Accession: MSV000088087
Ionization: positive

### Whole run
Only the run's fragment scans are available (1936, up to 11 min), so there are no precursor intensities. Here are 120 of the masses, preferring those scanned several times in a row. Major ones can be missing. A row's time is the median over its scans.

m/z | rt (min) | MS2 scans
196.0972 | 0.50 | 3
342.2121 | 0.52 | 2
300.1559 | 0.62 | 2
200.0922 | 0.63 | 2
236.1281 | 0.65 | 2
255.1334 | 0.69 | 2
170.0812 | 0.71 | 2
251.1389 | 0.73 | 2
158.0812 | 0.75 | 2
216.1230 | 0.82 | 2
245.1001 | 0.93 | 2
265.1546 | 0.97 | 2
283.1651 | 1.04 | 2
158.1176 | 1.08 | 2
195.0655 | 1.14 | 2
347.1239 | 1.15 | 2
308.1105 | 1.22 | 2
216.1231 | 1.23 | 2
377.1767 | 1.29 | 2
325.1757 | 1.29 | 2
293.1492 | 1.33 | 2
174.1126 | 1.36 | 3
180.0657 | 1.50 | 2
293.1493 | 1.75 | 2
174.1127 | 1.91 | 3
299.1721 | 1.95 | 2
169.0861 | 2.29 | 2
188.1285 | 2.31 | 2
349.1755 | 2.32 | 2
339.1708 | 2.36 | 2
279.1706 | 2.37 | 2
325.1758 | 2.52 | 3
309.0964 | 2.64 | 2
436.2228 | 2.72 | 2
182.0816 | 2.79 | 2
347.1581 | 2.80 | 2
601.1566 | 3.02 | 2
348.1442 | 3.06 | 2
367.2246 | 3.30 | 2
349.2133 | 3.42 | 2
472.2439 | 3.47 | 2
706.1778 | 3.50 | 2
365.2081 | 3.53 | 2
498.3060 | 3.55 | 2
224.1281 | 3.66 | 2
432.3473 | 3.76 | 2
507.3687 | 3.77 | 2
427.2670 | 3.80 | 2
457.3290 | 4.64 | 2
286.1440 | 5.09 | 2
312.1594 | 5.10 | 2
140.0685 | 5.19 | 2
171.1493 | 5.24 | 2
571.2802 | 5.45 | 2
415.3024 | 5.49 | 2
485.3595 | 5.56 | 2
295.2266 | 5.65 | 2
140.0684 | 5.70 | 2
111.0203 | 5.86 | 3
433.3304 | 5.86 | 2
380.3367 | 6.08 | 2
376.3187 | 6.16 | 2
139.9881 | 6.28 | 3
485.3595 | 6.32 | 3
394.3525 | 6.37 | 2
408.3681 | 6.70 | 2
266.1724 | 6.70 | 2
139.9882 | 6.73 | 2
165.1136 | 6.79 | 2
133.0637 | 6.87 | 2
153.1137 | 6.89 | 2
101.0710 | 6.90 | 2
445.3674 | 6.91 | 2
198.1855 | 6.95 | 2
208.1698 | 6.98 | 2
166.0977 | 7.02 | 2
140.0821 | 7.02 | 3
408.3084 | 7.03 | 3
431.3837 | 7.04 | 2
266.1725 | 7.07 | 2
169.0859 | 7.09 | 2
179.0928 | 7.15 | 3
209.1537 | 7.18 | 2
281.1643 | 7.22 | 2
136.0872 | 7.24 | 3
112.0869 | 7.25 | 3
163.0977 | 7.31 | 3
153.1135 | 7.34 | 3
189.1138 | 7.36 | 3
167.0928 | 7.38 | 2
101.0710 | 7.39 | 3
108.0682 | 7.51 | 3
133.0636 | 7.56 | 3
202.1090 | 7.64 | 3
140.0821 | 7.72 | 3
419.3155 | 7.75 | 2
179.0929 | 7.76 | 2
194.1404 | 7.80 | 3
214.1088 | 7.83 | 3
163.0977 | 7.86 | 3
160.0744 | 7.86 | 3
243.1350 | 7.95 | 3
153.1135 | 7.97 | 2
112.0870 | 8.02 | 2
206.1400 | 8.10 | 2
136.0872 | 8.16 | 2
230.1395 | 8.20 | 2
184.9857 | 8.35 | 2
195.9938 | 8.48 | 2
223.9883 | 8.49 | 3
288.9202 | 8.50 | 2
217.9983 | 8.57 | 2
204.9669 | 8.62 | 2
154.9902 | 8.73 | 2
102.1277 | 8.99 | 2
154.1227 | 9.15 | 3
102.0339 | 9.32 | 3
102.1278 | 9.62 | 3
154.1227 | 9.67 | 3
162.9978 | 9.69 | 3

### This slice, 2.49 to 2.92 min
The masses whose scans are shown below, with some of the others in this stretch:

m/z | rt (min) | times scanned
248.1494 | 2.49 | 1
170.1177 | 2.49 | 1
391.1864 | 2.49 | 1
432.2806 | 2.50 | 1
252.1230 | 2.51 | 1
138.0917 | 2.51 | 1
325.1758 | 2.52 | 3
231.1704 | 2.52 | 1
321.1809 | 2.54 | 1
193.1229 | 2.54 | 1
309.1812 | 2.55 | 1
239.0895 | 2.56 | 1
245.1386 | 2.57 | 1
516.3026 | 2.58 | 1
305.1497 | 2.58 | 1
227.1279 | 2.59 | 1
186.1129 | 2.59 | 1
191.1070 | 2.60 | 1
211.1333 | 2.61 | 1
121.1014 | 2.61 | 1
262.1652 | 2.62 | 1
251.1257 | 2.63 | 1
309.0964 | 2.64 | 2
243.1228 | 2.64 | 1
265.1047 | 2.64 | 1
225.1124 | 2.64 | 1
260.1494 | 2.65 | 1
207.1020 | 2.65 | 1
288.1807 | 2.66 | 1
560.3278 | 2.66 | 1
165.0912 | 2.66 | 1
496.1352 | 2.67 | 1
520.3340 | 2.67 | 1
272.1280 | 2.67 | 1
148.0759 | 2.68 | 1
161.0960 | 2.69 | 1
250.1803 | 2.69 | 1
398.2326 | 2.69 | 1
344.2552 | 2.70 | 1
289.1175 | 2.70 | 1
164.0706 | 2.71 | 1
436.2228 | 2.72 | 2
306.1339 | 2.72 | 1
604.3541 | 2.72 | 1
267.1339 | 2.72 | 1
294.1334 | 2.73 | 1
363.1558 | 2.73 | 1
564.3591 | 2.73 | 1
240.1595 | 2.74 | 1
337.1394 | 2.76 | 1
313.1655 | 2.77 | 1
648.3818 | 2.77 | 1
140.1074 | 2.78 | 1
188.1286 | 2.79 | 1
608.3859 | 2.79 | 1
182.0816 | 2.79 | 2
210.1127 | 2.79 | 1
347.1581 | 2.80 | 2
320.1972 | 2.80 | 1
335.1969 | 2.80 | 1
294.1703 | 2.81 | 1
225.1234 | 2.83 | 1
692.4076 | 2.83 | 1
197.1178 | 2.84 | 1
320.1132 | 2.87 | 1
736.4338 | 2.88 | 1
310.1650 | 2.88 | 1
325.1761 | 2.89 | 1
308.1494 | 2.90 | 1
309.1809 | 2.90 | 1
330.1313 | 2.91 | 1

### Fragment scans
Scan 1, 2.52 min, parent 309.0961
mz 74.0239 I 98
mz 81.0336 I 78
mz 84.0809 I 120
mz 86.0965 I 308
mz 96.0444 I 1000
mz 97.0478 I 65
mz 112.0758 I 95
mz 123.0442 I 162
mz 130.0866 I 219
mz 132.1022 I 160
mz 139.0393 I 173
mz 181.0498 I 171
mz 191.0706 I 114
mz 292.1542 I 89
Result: Fragments with one fitting formula: 139.0393 C7H7O3+, 132.1022 C6H14NO2+, 130.0866 C6H12NO2+, 123.0442 C7H7O2+, 112.0758 C6H10NO+, 96.0444 C5H6NO+, 86.0965 C5H12N+, 84.0809 C5H10N+, 81.0336 C5H5O+, 74.0239 C2H4NO2+. Commonly read as 86.0965 (leucine or isoleucine immonium), though other structures fit.

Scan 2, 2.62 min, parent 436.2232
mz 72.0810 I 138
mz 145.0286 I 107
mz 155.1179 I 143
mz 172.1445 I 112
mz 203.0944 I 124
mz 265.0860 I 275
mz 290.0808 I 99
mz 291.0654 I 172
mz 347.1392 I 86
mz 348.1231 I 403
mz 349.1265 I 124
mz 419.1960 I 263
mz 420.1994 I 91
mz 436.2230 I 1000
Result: C25H30N3O4+; most likely C25H29N3O4 as [M+H]+. No structure assigned.
Structure candidates for C25H29N3O4 [M+H]+, most likely first:
  Cadabicine, O=C1C=Cc2ccc(O)c(c2)Oc2ccc(cc2)C=CC(=O)NCCCNCCCCN1, p=19%
  O=C1C=Cc2ccc(cc2)Oc2cc(ccc2O)C=CC(=O)NCCCNCCCCN1 (in silico), p=6%
  something else, p=75%
Assigned peaks:
  72.0810 C4H10N+
  145.0286 C9H5O2+
  155.1179 C8H15N2O+
  172.1445 C8H18N3O+
  203.0944 C12H13NO2+•
  265.0860 C17H13O3+
  290.0808 C18H12NO3+
  291.0654 C18H11O4+
  347.1392 C21H19N2O3+ loss of C4H11NO
  348.1231 C21H18NO4+ loss of C4H12N2
  419.1960 C25H27N2O4+ loss of NH3
  436.2230 C25H30N3O4+ precursor

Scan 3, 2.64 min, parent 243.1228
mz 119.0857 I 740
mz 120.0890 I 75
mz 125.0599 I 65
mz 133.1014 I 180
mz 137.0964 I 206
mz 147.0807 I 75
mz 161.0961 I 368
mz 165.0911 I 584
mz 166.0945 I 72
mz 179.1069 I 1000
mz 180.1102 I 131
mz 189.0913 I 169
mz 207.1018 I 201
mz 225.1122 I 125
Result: The ion is C12H19O5+.
Assigned peaks:
  119.0857 C9H11+
  125.0599 C7H9O2+
  133.1014 C10H13+
  137.0964 C9H13O+
  147.0807 C10H11O+
  161.0961 C11H13O+
  165.0911 C10H13O2+ loss of C2H6O3
  179.1069 C11H15O2+ loss of CH2O2 + H2O
  189.0913 C12H13O2+ loss of 3 H2O
  207.1018 C12H15O3+ loss of 2 H2O
  225.1122 C12H17O4+ loss of H2O

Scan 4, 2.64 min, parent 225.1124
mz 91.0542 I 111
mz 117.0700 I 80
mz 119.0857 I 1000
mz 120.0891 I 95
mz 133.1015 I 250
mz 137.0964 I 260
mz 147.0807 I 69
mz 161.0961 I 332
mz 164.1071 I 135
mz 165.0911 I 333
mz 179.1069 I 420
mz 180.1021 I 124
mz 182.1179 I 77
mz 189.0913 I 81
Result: The ion is C12H17O4+.
Assigned peaks:
  91.0542 C7H7+
  117.0700 C9H9+
  119.0857 C9H11+
  133.1015 C10H13+ loss of C2H4O4
  137.0964 C9H13O+ loss of C3H4O3
  147.0807 C10H11O+ loss of C2H6O3
  161.0961 C11H13O+ loss of CH2O2 + H2O
  165.0911 C10H13O2+ loss of C2H4O2
  179.1069 C11H15O2+ loss of CH2O2
  189.0913 C12H13O2+ loss of 2 H2O

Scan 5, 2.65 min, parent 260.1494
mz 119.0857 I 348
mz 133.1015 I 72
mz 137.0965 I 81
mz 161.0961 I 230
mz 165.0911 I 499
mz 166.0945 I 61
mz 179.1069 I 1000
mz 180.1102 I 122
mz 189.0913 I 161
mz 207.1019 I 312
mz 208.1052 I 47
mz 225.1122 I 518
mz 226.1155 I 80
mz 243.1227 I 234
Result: The ion is C12H22NO5+.
Assigned peaks:
  119.0857 C9H11+
  133.1015 C10H13+
  137.0965 C9H13O+
  161.0961 C11H13O+
  165.0911 C10H13O2+
  179.1069 C11H15O2+
  189.0913 C12H13O2+
  207.1019 C12H15O3+ loss of 2 H2O + NH3
  225.1122 C12H17O4+ loss of H2O + NH3
  243.1227 C12H19O5+ loss of NH3

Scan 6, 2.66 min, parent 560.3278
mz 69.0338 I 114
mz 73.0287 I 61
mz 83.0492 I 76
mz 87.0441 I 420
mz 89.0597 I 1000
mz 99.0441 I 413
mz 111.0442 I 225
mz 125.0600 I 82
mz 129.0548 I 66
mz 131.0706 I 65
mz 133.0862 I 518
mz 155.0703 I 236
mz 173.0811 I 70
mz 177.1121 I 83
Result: C24H50NO13+; most likely C24H46O13 as [M+NH4]+. No structure assigned.
Assigned peaks:
  69.0338 C4H5O+
  73.0287 C3H5O2+
  83.0492 C5H7O+
  87.0441 C4H7O2+
  89.0597 C4H9O2+
  99.0441 C5H7O2+
  111.0442 C6H7O2+
  125.0600 C7H9O2+
  129.0548 C6H9O3+
  131.0706 C6H11O3+
  133.0862 C6H13O3+
  155.0703 C8H11O3+
  173.0811 C8H13O4+
  177.1121 C8H17O4+

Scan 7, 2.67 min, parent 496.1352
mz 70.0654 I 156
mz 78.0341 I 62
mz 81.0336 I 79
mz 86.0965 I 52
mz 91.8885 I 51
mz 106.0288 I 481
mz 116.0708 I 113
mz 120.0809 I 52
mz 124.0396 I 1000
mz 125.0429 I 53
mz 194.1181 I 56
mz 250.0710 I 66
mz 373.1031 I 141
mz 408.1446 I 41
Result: C24H22N3O9+; most likely C24H21N3O9 as [M+H]+. No structure assigned.
Structure candidates for C24H21N3O9 [M+H]+, most likely first:
  O=C(OC1C(O)C(O)C(O)C(OC(=O)c2cccnc2)C1OC(=O)c1cccnc1)c1cccnc1, p=17%
  O=C(OC1C(O)C(O)C(OC(=O)c2cccnc2)C(OC(=O)c2cccnc2)C1O)c1cccnc1, p=17%
  O=C(OCC1OC(OC(=O)c2cccnc2)C(O)C(OC(=O)c2cccnc2)C1O)c1cccnc1, p=16%
  something else, p=50%
Assigned peaks:
  70.0654 C4H8N+
  78.0341 C5H4N+
  81.0336 C5H5O+
  86.0965 C5H12N+
  106.0288 C6H4NO+
  116.0708 C5H10NO2+
  120.0809 C8H10N+
  124.0396 C6H6NO2+
  250.0710 C12H12NO5+
  373.1031 C18H17N2O7+
  408.1446 C23H22NO6+ loss of CN2O3

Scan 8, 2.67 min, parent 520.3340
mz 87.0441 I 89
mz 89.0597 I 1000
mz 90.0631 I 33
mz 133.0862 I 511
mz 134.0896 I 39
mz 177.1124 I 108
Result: [M+NH4]+, C22H46O12, OCCOCCOCCOCCOCCOCCOCCOCCOCCOCCOCCO, undecaethylene glycol [level 2] A positional isomer or stereoisomer could give the same spectrum. (Organooxygen compounds).
Assigned peaks:
  87.0441 C4H7O2+
  89.0597 C4H9O2+ (piece *CCOCCO)
  133.0862 C6H13O3+ (piece *CCOCCOCCO)
  177.1124 C8H17O4+ (piece *CCOCCOCCOCCO)

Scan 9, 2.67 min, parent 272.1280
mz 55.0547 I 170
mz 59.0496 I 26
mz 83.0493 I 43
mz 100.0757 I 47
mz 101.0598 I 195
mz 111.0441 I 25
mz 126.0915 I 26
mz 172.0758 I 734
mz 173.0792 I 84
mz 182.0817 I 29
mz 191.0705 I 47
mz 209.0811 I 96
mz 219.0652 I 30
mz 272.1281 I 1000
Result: The ion is C16H18NO3+.
Assigned peaks:
  55.0547 C4H7+
  83.0493 C5H7O+
  100.0757 C5H10NO+
  101.0598 C5H9O2+
  172.0758 C11H10NO+
  191.0705 C11H11O3+ loss of C5H7N
  272.1281 C16H18NO3+ precursor

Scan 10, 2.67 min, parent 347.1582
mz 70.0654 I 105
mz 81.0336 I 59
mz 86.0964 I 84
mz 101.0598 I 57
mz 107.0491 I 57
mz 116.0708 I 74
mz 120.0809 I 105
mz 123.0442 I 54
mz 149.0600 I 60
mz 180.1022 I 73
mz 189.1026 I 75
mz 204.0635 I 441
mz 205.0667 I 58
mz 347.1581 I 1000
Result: Tentative composition C16H24N2NaO5+. Another ion of the same compound would help confirm this.
Assigned peaks:
  70.0654 C4H8N+
  81.0336 C5H5O+
  86.0964 C5H12N+
  101.0598 C5H9O2+
  107.0491 C7H7O+
  116.0708 C5H10NO2+
  120.0809 C8H10N+
  123.0442 C7H7O2+
  149.0600 C9H9O2+
  180.1022 C10H14NO2+
  189.1026 C11H13N2O+
  204.0635 C9H11NNaO3+
  347.1581 C16H24N2NaO5+ precursor

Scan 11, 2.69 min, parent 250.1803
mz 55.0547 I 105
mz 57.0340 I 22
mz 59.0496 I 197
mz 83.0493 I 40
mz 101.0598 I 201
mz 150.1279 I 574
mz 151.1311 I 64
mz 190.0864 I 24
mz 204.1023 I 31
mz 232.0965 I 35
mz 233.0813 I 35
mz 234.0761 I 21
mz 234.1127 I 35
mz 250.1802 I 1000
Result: The ion is C15H24NO2+.
Assigned peaks:
  55.0547 C4H7+
  59.0496 C3H7O+
  83.0493 C5H7O+
  101.0598 C5H9O2+
  150.1279 C10H16N+
  250.1802 C15H24NO2+ precursor

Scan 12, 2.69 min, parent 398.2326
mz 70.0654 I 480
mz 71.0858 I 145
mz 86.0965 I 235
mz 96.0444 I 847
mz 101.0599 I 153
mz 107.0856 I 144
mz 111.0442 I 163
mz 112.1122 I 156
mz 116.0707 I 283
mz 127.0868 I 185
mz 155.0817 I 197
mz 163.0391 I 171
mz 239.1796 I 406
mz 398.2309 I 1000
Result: Tentative composition C24H32NO4+.
Assigned peaks:
  70.0654 C4H8N+
  71.0858 C5H11+
  86.0965 C5H12N+
  96.0444 C5H6NO+
  101.0599 C5H9O2+
  107.0856 C8H11+
  111.0442 C6H7O2+
  112.1122 C7H14N+
  116.0707 C5H10NO2+
  163.0391 C9H7O3+
  239.1796 C18H23+
  398.2309 C24H32NO4+ precursor

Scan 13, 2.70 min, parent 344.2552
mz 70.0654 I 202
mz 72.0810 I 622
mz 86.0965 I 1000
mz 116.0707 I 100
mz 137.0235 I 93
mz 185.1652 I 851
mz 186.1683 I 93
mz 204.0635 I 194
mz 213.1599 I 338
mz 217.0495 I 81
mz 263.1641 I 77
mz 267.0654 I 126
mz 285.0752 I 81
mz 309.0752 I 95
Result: C17H34N3O4+; most likely C17H33N3O4 as [M+H]+. No structure assigned. Class: Polypeptides.
Structure candidates for C17H33N3O4 [M+H]+, most likely first:
  Val-Ile-Ile, CCC(C)C(NC(=O)C(NC(=O)C(N)C(C)C)C(C)CC)C(=O)O, p=6%
  Val-Ile-Leu, CCC(C)C(NC(=O)C(N)C(C)C)C(=O)NC(CC(C)C)C(=O)O, p=4%
  Val-Leu-Ile, CCC(C)C(NC(=O)C(CC(C)C)NC(=O)C(N)C(C)C)C(=O)O, p=3%
  something else, p=87%
Assigned peaks:
  70.0654 C4H8N+
  72.0810 C4H10N+
  86.0965 C5H12N+
  116.0707 C5H10NO2+
  137.0235 C7H5O3+
  185.1652 C10H21N2O+
  213.1599 C11H21N2O2+

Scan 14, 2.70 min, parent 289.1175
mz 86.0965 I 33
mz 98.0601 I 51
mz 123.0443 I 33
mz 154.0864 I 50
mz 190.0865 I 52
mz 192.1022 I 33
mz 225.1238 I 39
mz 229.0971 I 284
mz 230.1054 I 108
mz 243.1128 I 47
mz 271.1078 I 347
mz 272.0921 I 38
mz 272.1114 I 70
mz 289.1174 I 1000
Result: The ion is C15H17N2O4+.
Assigned peaks:
  86.0965 C5H12N+
  98.0601 C5H8NO+
  123.0443 C7H7O2+
  154.0864 C8H12NO2+
  190.0865 C11H12NO2+ loss of C4H5NO2
  192.1022 C11H14NO2+ loss of C4H3NO2
  229.0971 C13H13N2O2+ loss of C2H4O2
  230.1054 C13H14N2O2+•
  243.1128 C14H15N2O2+ loss of CH2O2
  271.1078 C15H15N2O3+ loss of H2O
  272.0921 C15H14NO4+ loss of NH3
  289.1174 C15H17N2O4+ precursor

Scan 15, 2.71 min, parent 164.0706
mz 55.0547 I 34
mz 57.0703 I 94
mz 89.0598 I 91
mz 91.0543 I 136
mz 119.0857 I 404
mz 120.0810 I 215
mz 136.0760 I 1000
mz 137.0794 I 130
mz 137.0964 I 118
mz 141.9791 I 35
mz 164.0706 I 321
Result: The ion is C9H10NO2+.
Structure candidates for C9H11NO3 [M+H-H2O]+, most likely first:
  Tyrosine, NC(Cc1ccc(O)cc1)C(=O)O, p=15%
  something else, p=85%
Assigned peaks:
  91.0543 C7H7+ loss of C2H3NO2
  120.0810 C8H10N+ loss of CO2
  136.0760 C8H10NO+ loss of CO
  164.0706 C9H10NO2+ precursor

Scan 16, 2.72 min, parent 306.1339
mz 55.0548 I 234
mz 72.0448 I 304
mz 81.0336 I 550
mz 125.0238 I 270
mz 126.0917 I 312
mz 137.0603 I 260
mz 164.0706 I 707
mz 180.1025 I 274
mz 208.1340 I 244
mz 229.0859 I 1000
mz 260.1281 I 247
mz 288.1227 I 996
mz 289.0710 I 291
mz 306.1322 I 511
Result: C16H20NO5+; most likely C16H19NO5 as [M+H]+. No structure assigned.
Assigned peaks:
  55.0548 C4H7+
  72.0448 C3H6NO+
  81.0336 C5H5O+
  125.0238 C6H5O3+
  126.0917 C7H12NO+
  137.0603 C8H9O2+
  164.0706 C9H10NO2+
  180.1025 C10H14NO2+
  208.1340 C12H18NO2+ loss of C4H2O3
  229.0859 C14H13O3+ loss of C2H7NO2
  260.1281 C15H18NO3+ loss of CH2O2
  288.1227 C16H18NO4+ loss of H2O
  306.1322 C16H20NO5+ precursor

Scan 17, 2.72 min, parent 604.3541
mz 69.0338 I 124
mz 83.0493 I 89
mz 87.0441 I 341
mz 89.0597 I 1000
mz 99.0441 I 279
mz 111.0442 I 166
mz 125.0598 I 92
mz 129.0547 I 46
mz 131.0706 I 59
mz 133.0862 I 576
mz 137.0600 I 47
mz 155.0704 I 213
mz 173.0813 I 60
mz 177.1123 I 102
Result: C26H54NO14+; most likely C26H50O14 as [M+NH4]+. No structure assigned.
Assigned peaks:
  69.0338 C4H5O+
  83.0493 C5H7O+
  87.0441 C4H7O2+
  89.0597 C4H9O2+
  99.0441 C5H7O2+
  111.0442 C6H7O2+
  125.0598 C7H9O2+
  129.0547 C6H9O3+
  131.0706 C6H11O3+
  133.0862 C6H13O3+
  137.0600 C8H9O2+
  155.0704 C8H11O3+
  173.0813 C8H13O4+
  177.1123 C8H17O4+

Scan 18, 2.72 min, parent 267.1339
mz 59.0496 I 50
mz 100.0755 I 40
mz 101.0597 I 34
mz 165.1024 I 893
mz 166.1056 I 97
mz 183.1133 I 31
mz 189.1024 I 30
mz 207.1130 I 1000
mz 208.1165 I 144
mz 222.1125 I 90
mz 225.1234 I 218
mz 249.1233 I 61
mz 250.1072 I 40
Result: C13H19N2O4+; most likely C13H18N2O4 as [M+H]+. No structure assigned.
Assigned peaks:
  59.0496 C3H7O+
  165.1024 C9H13N2O+
  207.1130 C11H15N2O2+ loss of C2H4O2
  222.1125 C12H16NO3+ loss of CH3NO
  225.1234 C11H17N2O3+ loss of C2H2O
  249.1233 C13H17N2O3+ loss of H2O
  250.1072 C13H16NO4+ loss of NH3

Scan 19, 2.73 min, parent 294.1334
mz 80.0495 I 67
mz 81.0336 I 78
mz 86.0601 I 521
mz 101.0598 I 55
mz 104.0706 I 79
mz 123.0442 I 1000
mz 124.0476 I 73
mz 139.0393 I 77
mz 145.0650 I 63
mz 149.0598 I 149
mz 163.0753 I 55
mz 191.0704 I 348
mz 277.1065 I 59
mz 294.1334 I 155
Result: C15H20NO5+; most likely C15H19NO5 as [M+H]+. No structure assigned.
Assigned peaks:
  80.0495 C5H6N+
  81.0336 C5H5O+
  86.0601 C4H8NO+
  101.0598 C5H9O2+
  104.0706 C4H10NO2+
  123.0442 C7H7O2+
  139.0393 C7H7O3+
  145.0650 C10H9O+
  149.0598 C9H9O2+
  163.0753 C10H11O2+
  191.0704 C11H11O3+
  277.1065 C15H17O5+ loss of NH3
  294.1334 C15H20NO5+ precursor

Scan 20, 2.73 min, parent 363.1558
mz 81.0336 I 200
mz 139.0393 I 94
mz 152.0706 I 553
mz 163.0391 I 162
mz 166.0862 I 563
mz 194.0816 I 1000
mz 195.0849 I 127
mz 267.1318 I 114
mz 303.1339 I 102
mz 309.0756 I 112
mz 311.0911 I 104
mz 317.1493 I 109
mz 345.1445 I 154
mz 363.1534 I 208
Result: C18H23N2O6+; most likely C18H22N2O6 as [M+H]+. No structure assigned.
Assigned peaks:
  81.0336 C5H5O+
  139.0393 C7H7O3+
  152.0706 C8H10NO2+
  163.0391 C9H7O3+
  166.0862 C9H12NO2+
  194.0816 C10H12NO3+
  303.1339 C16H19N2O4+ loss of C2H4O2
  317.1493 C17H21N2O4+ loss of CH2O2
  345.1445 C18H21N2O5+ loss of H2O
  363.1534 C18H23N2O6+ precursor

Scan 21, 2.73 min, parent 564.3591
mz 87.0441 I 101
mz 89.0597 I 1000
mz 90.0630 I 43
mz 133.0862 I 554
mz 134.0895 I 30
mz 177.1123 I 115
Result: [M+NH4]+ of dodecaethylene glycol (C24H50O13); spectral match. OCCOCCOCCOCCOCCOCCOCCOCCOCCOCCOCCOCCO No standard was run, so an isomer is possible. (Organic oxygen compounds > Organooxygen compounds).
Assigned peaks:
  87.0441 C4H7O2+
  89.0597 C4H9O2+ (piece *CCOCCO)
  133.0862 C6H13O3+ (piece *CCOCCOCCO)
  177.1123 C8H17O4+ (piece *CCOCCOCCOCCO)

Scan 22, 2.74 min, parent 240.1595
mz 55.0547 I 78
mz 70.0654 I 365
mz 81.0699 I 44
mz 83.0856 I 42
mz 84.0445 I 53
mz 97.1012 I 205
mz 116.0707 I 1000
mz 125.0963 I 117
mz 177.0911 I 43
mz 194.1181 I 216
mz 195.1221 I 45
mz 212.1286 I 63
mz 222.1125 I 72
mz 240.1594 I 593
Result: The ion is C13H22NO3+. Class: Carboxylic acids and derivatives.
Assigned peaks:
  55.0547 C4H7+
  70.0654 C4H8N+
  81.0699 C6H9+
  83.0856 C6H11+
  84.0445 C4H6NO+
  97.1012 C7H13+
  116.0707 C5H10NO2+
  125.0963 C8H13O+
  177.0911 C11H13O2+
  194.1181 C11H16NO2+ loss of C2H6O
  212.1286 C11H18NO3+ loss of C2H4
  240.1594 C13H22NO3+ precursor

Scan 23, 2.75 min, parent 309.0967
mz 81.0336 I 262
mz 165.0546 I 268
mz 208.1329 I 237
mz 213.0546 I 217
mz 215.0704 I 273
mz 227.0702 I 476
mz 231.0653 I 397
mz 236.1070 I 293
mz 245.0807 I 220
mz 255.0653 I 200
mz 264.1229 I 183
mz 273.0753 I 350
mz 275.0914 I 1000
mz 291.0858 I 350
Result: Level 4: C15H17O7+.
Assigned peaks:
  81.0336 C5H5O+
  165.0546 C9H9O3+
  213.0546 C13H9O3+
  215.0704 C13H11O3+ loss of C2H6O4
  227.0702 C14H11O3+
  231.0653 C13H11O4+ loss of C2H6O3
  245.0807 C14H13O4+ loss of CH2O2 + H2O
  255.0653 C15H11O4+ loss of 3 H2O
  273.0753 C15H13O5+ loss of 2 H2O
  291.0858 C15H15O6+ loss of H2O

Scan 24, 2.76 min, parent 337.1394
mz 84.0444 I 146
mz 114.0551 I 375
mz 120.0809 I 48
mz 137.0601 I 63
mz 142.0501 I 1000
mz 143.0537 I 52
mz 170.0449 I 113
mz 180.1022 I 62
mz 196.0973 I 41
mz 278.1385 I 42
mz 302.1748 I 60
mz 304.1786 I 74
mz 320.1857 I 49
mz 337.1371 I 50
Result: Tentative composition C16H21N2O6+. This scan alone may not settle the call.
Structure candidates for C16H20N2O6 [M+H]+, most likely first:
  CC(=O)NC(Cc1ccccc1)C(=O)NC(CCC(=O)O)C(=O)O, p=12%
  CC(=O)NC(CCC(=O)NC(Cc1ccccc1)C(=O)O)C(=O)O (in silico), p=7%
  something else, p=81%
Assigned peaks:
  84.0444 C4H6NO+
  114.0551 C5H8NO2+
  120.0809 C8H10N+
  137.0601 C8H9O2+
  142.0501 C6H8NO3+
  170.0449 C7H8NO4+
  180.1022 C10H14NO2+
  196.0973 C10H14NO3+
  278.1385 C15H20NO4+ loss of CHNO2
  337.1371 C16H21N2O6+ precursor

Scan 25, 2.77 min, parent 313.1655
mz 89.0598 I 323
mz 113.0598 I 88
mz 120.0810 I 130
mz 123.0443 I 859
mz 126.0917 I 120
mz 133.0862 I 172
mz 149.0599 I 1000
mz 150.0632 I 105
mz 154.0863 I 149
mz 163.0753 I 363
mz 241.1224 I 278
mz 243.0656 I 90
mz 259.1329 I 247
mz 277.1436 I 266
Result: Mass differences fit 2 H2O to 277.1436. Fragments with one fitting formula: 154.0863 C8H12NO2+, 133.0862 C6H13O3+, 126.0917 C7H12NO+, 123.0443 C7H7O2+, 120.0810 C8H10N+, 113.0598 C6H9O2+, 89.0598 C4H9O2+. Commonly read as 133.0862 (polyethylene glycol unit), 89.0598 (polyethylene glycol unit), though other structures fit.

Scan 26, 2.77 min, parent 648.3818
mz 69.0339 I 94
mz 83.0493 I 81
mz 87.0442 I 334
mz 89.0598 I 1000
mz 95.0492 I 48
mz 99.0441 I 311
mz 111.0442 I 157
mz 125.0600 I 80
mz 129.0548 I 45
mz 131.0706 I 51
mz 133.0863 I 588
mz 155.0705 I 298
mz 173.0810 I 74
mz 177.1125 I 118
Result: C28H58NO15+; most likely C28H54O15 as [M+NH4]+. No structure assigned.
Structure candidates for C28H54O15 [M+NH4]+, most likely first:
  OCCOCCOCCOCCOCCOCCOC1COC2C(OCCOCCOCCOCCOCCO)COC12 (in silico), p=14%
  something else, p=86%
Assigned peaks:
  69.0339 C4H5O+
  83.0493 C5H7O+
  87.0442 C4H7O2+
  89.0598 C4H9O2+
  95.0492 C6H7O+
  99.0441 C5H7O2+
  111.0442 C6H7O2+
  125.0600 C7H9O2+
  129.0548 C6H9O3+
  131.0706 C6H11O3+
  133.0863 C6H13O3+
  155.0705 C8H11O3+
  173.0810 C8H13O4+
  177.1125 C8H17O4+

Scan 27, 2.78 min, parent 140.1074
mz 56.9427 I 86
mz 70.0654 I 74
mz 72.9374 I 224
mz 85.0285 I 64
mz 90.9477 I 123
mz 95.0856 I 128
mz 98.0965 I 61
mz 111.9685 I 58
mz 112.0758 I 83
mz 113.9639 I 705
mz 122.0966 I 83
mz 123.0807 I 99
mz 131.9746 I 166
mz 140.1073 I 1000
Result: Tentative composition C8H14NO+.

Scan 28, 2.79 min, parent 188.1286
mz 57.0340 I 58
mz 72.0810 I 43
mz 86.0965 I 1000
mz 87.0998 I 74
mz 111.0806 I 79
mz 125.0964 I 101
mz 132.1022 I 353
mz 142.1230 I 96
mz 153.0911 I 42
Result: C9H18NO3+; most likely C9H17NO3 as [M+H]+. No structure assigned. Class: Carboxylic acids and derivatives.
Structure candidates for C9H17NO3 [M+H]+, most likely first:
  4-methyl-2-(propanoylamino)pentanoic acid, CCC(=O)NC(CC(C)C)C(=O)O, p=21%
  something else, p=79%
Assigned peaks:
  57.0340 C3H5O+
  72.0810 C4H10N+
  86.0965 C5H12N+
  111.0806 C7H11O+ loss of C2H7NO2
  125.0964 C8H13O+ loss of CH5NO2
  132.1022 C6H14NO2+ loss of C3H4O
  142.1230 C8H16NO+ loss of CH2O2
  153.0911 C9H13O2+ loss of H2O + NH3

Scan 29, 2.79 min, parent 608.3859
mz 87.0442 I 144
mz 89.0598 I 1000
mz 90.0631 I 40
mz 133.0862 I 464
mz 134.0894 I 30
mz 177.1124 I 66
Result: Formula C26H54O14, ion [M+NH4]+. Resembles HO-PEG13-OH (OCCOCCOCCOCCOCCOCCOCCOCCOCCOCCOCCOCCOCCO) but not peak for peak; possibly an isomer.
Assigned peaks:
  87.0442 C4H7O2+
  89.0598 C4H9O2+
  133.0862 C6H13O3+
  177.1124 C8H17O4+

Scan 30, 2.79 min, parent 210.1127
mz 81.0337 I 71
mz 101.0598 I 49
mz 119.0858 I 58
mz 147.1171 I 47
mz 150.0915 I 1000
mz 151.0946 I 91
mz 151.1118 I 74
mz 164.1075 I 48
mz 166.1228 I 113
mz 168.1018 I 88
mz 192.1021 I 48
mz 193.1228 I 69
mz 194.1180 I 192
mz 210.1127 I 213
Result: The ion is C11H16NO3+.
Assigned peaks:
  81.0337 C5H5O+
  101.0598 C5H9O2+
  119.0858 C9H11+ loss of C2H5NO3
  150.0915 C9H12NO+ loss of C2H4O2
  151.1118 C10H15O+ loss of CHNO2
  164.1075 C10H14NO+ loss of CH2O2
  166.1228 C10H16NO+ loss of CO2
  168.1018 C9H14NO2+ loss of C2H2O
  192.1021 C11H14NO2+ loss of H2O
  210.1127 C11H16NO3+ precursor

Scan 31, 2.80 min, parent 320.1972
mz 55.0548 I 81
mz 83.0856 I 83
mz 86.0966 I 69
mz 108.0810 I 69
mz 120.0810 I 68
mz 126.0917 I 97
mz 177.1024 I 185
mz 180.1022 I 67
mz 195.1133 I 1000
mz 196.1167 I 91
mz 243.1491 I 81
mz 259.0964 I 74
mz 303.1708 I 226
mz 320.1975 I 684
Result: Ion C17H26N3O3+; neutral C17H25N3O3, RDBE 7; structure open.
Assigned peaks:
  55.0548 C4H7+
  83.0856 C6H11+
  86.0966 C5H12N+
  108.0810 C7H10N+
  120.0810 C8H10N+
  126.0917 C7H12NO+
  177.1024 C10H13N2O+
  180.1022 C10H14NO2+
  195.1133 C10H15N2O2+
  243.1491 C15H19N2O+ loss of C2H7NO2
  303.1708 C17H23N2O3+ loss of NH3
  320.1975 C17H26N3O3+ precursor

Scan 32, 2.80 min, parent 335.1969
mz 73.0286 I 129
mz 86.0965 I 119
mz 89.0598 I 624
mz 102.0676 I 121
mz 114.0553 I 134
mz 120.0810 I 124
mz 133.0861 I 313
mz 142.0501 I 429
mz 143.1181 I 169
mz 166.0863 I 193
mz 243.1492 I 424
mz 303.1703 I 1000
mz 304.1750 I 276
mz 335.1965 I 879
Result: Tentative composition C18H27N2O4+. Another ion of the same compound would help confirm this.
Assigned peaks:
  73.0286 C3H5O2+
  86.0965 C5H12N+
  114.0553 C5H8NO2+
  120.0810 C8H10N+
  142.0501 C6H8NO3+
  143.1181 C7H15N2O+
  166.0863 C9H12NO2+
  243.1492 C15H19N2O+ loss of C3H8O3
  303.1703 C17H23N2O3+ loss of CH4O
  335.1965 C18H27N2O4+ precursor

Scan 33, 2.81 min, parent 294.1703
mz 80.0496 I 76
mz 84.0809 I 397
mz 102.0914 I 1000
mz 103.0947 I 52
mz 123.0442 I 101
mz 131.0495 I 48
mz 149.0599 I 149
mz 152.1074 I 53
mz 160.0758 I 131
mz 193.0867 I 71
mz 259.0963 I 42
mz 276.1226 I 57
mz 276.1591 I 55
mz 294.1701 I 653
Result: The ion is C16H24NO4+.
Assigned peaks:
  80.0496 C5H6N+
  84.0809 C5H10N+
  102.0914 C5H12NO+
  123.0442 C7H7O2+
  131.0495 C9H7O+
  149.0599 C9H9O2+
  152.1074 C9H14NO+
  160.0758 C10H10NO+
  193.0867 C11H13O3+
  276.1591 C16H22NO3+ loss of H2O
  294.1701 C16H24NO4+ precursor

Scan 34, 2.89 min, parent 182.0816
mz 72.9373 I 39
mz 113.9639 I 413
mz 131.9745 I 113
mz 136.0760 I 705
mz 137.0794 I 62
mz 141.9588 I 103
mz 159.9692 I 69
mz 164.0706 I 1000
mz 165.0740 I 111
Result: C9H12NO3+; most likely C9H11NO3 as [M+H]+. No structure assigned.
Assigned peaks:
  136.0760 C8H10NO+ loss of CH2O2
  164.0706 C9H10NO2+ loss of H2O

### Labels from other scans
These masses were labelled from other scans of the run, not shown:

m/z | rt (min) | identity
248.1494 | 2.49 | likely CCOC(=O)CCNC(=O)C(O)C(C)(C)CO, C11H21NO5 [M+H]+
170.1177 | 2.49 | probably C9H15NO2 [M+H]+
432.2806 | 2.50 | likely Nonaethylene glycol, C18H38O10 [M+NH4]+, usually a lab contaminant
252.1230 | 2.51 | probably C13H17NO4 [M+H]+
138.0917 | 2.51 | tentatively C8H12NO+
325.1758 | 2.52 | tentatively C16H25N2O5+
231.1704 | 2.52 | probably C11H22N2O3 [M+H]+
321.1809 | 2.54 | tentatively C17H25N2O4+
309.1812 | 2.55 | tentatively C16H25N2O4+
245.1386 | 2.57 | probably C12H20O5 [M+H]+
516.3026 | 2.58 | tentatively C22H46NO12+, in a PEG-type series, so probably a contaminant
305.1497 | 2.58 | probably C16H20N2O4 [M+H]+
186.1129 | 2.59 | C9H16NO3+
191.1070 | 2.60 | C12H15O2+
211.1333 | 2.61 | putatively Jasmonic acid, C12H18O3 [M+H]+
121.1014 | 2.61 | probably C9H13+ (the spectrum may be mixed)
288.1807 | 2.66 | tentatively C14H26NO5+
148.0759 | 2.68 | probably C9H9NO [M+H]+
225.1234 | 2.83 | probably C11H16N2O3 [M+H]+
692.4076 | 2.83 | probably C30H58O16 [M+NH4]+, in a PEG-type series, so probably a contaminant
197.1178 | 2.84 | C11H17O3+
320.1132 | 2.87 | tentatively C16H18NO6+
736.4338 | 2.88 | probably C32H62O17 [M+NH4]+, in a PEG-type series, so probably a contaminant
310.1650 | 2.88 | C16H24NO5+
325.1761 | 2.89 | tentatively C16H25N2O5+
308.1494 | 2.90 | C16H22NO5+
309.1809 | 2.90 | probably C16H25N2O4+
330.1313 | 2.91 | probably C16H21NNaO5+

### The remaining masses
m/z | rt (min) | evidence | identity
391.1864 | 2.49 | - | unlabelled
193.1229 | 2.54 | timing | probably [M+H-H2O]+ of the molecule that gives 211.1333 (putatively Jasmonic acid)
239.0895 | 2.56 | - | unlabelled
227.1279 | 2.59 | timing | probably [M+H-H2O]+ of the molecule that gives 245.1386 (C12H20O5)
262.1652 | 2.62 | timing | probably [M+NH4]+ of the molecule that gives 245.1386 (C12H20O5)
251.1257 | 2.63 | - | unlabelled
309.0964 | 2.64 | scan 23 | C15H17O7+
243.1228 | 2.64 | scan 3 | C12H19O5+
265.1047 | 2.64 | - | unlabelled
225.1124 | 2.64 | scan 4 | C12H17O4+
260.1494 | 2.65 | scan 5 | C12H22NO5+
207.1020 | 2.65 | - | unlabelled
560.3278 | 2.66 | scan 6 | probably C24H46O13 [M+NH4]+, in a PEG-type series, so probably a contaminant
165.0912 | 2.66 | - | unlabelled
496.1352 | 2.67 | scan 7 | probably C24H21N3O9 [M+H]+
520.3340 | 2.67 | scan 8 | putatively undecaethylene glycol, C22H46O12 [M+NH4]+, usually a lab contaminant
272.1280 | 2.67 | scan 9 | C16H18NO3+
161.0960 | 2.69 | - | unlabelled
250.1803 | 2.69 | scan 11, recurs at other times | C15H24NO2+ (perhaps background, or a peak's tail)
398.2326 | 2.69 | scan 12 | tentatively C24H32NO4+
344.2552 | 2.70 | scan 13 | probably C17H33N3O4 [M+H]+
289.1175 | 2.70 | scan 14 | C15H17N2O4+
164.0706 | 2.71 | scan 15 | C9H10NO2+
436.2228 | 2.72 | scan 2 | probably C25H29N3O4 [M+H]+
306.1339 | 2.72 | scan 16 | probably C16H19NO5 [M+H]+
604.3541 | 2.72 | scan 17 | probably C26H50O14 [M+NH4]+, in a PEG-type series, so probably a contaminant
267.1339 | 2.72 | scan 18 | probably C13H18N2O4 [M+H]+
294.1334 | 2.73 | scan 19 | probably C15H19NO5 [M+H]+
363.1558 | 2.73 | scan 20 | probably C18H22N2O6 [M+H]+
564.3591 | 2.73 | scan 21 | putatively dodecaethylene glycol, C24H50O13 [M+NH4]+, usually a lab contaminant
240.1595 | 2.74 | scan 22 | C13H22NO3+
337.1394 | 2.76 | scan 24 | tentatively C16H21N2O6+
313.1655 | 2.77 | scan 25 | unlabelled
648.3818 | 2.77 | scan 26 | probably C28H54O15 [M+NH4]+, in a PEG-type series, so probably a contaminant
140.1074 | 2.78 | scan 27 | tentatively C8H14NO+
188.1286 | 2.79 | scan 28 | probably C9H17NO3 [M+H]+
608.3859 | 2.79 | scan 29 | tentatively HO-PEG13-OH or an isomer, C26H54O14 [M+NH4]+, usually a lab contaminant
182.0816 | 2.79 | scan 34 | probably C9H11NO3 [M+H]+
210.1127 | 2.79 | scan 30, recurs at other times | C11H16NO3+ (perhaps background, or a peak's tail)
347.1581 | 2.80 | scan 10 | tentatively C16H24N2NaO5+
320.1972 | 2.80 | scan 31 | C17H26N3O3+
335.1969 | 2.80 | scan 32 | tentatively C18H27N2O4+
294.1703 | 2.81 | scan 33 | C16H24NO4+

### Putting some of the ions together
- At 2.57 min, 3 masses probably come from one molecule, C12H20O5: 245.1386 [M+H]+, 262.1652 [M+NH4]+ and 227.1279 [M+H-H2O]+.
- At 2.61 min, 2 masses probably come from one molecule, putatively Jasmonic acid (C12H18O3): 211.1333 [M+H]+ and 193.1229 [M+H-H2O]+.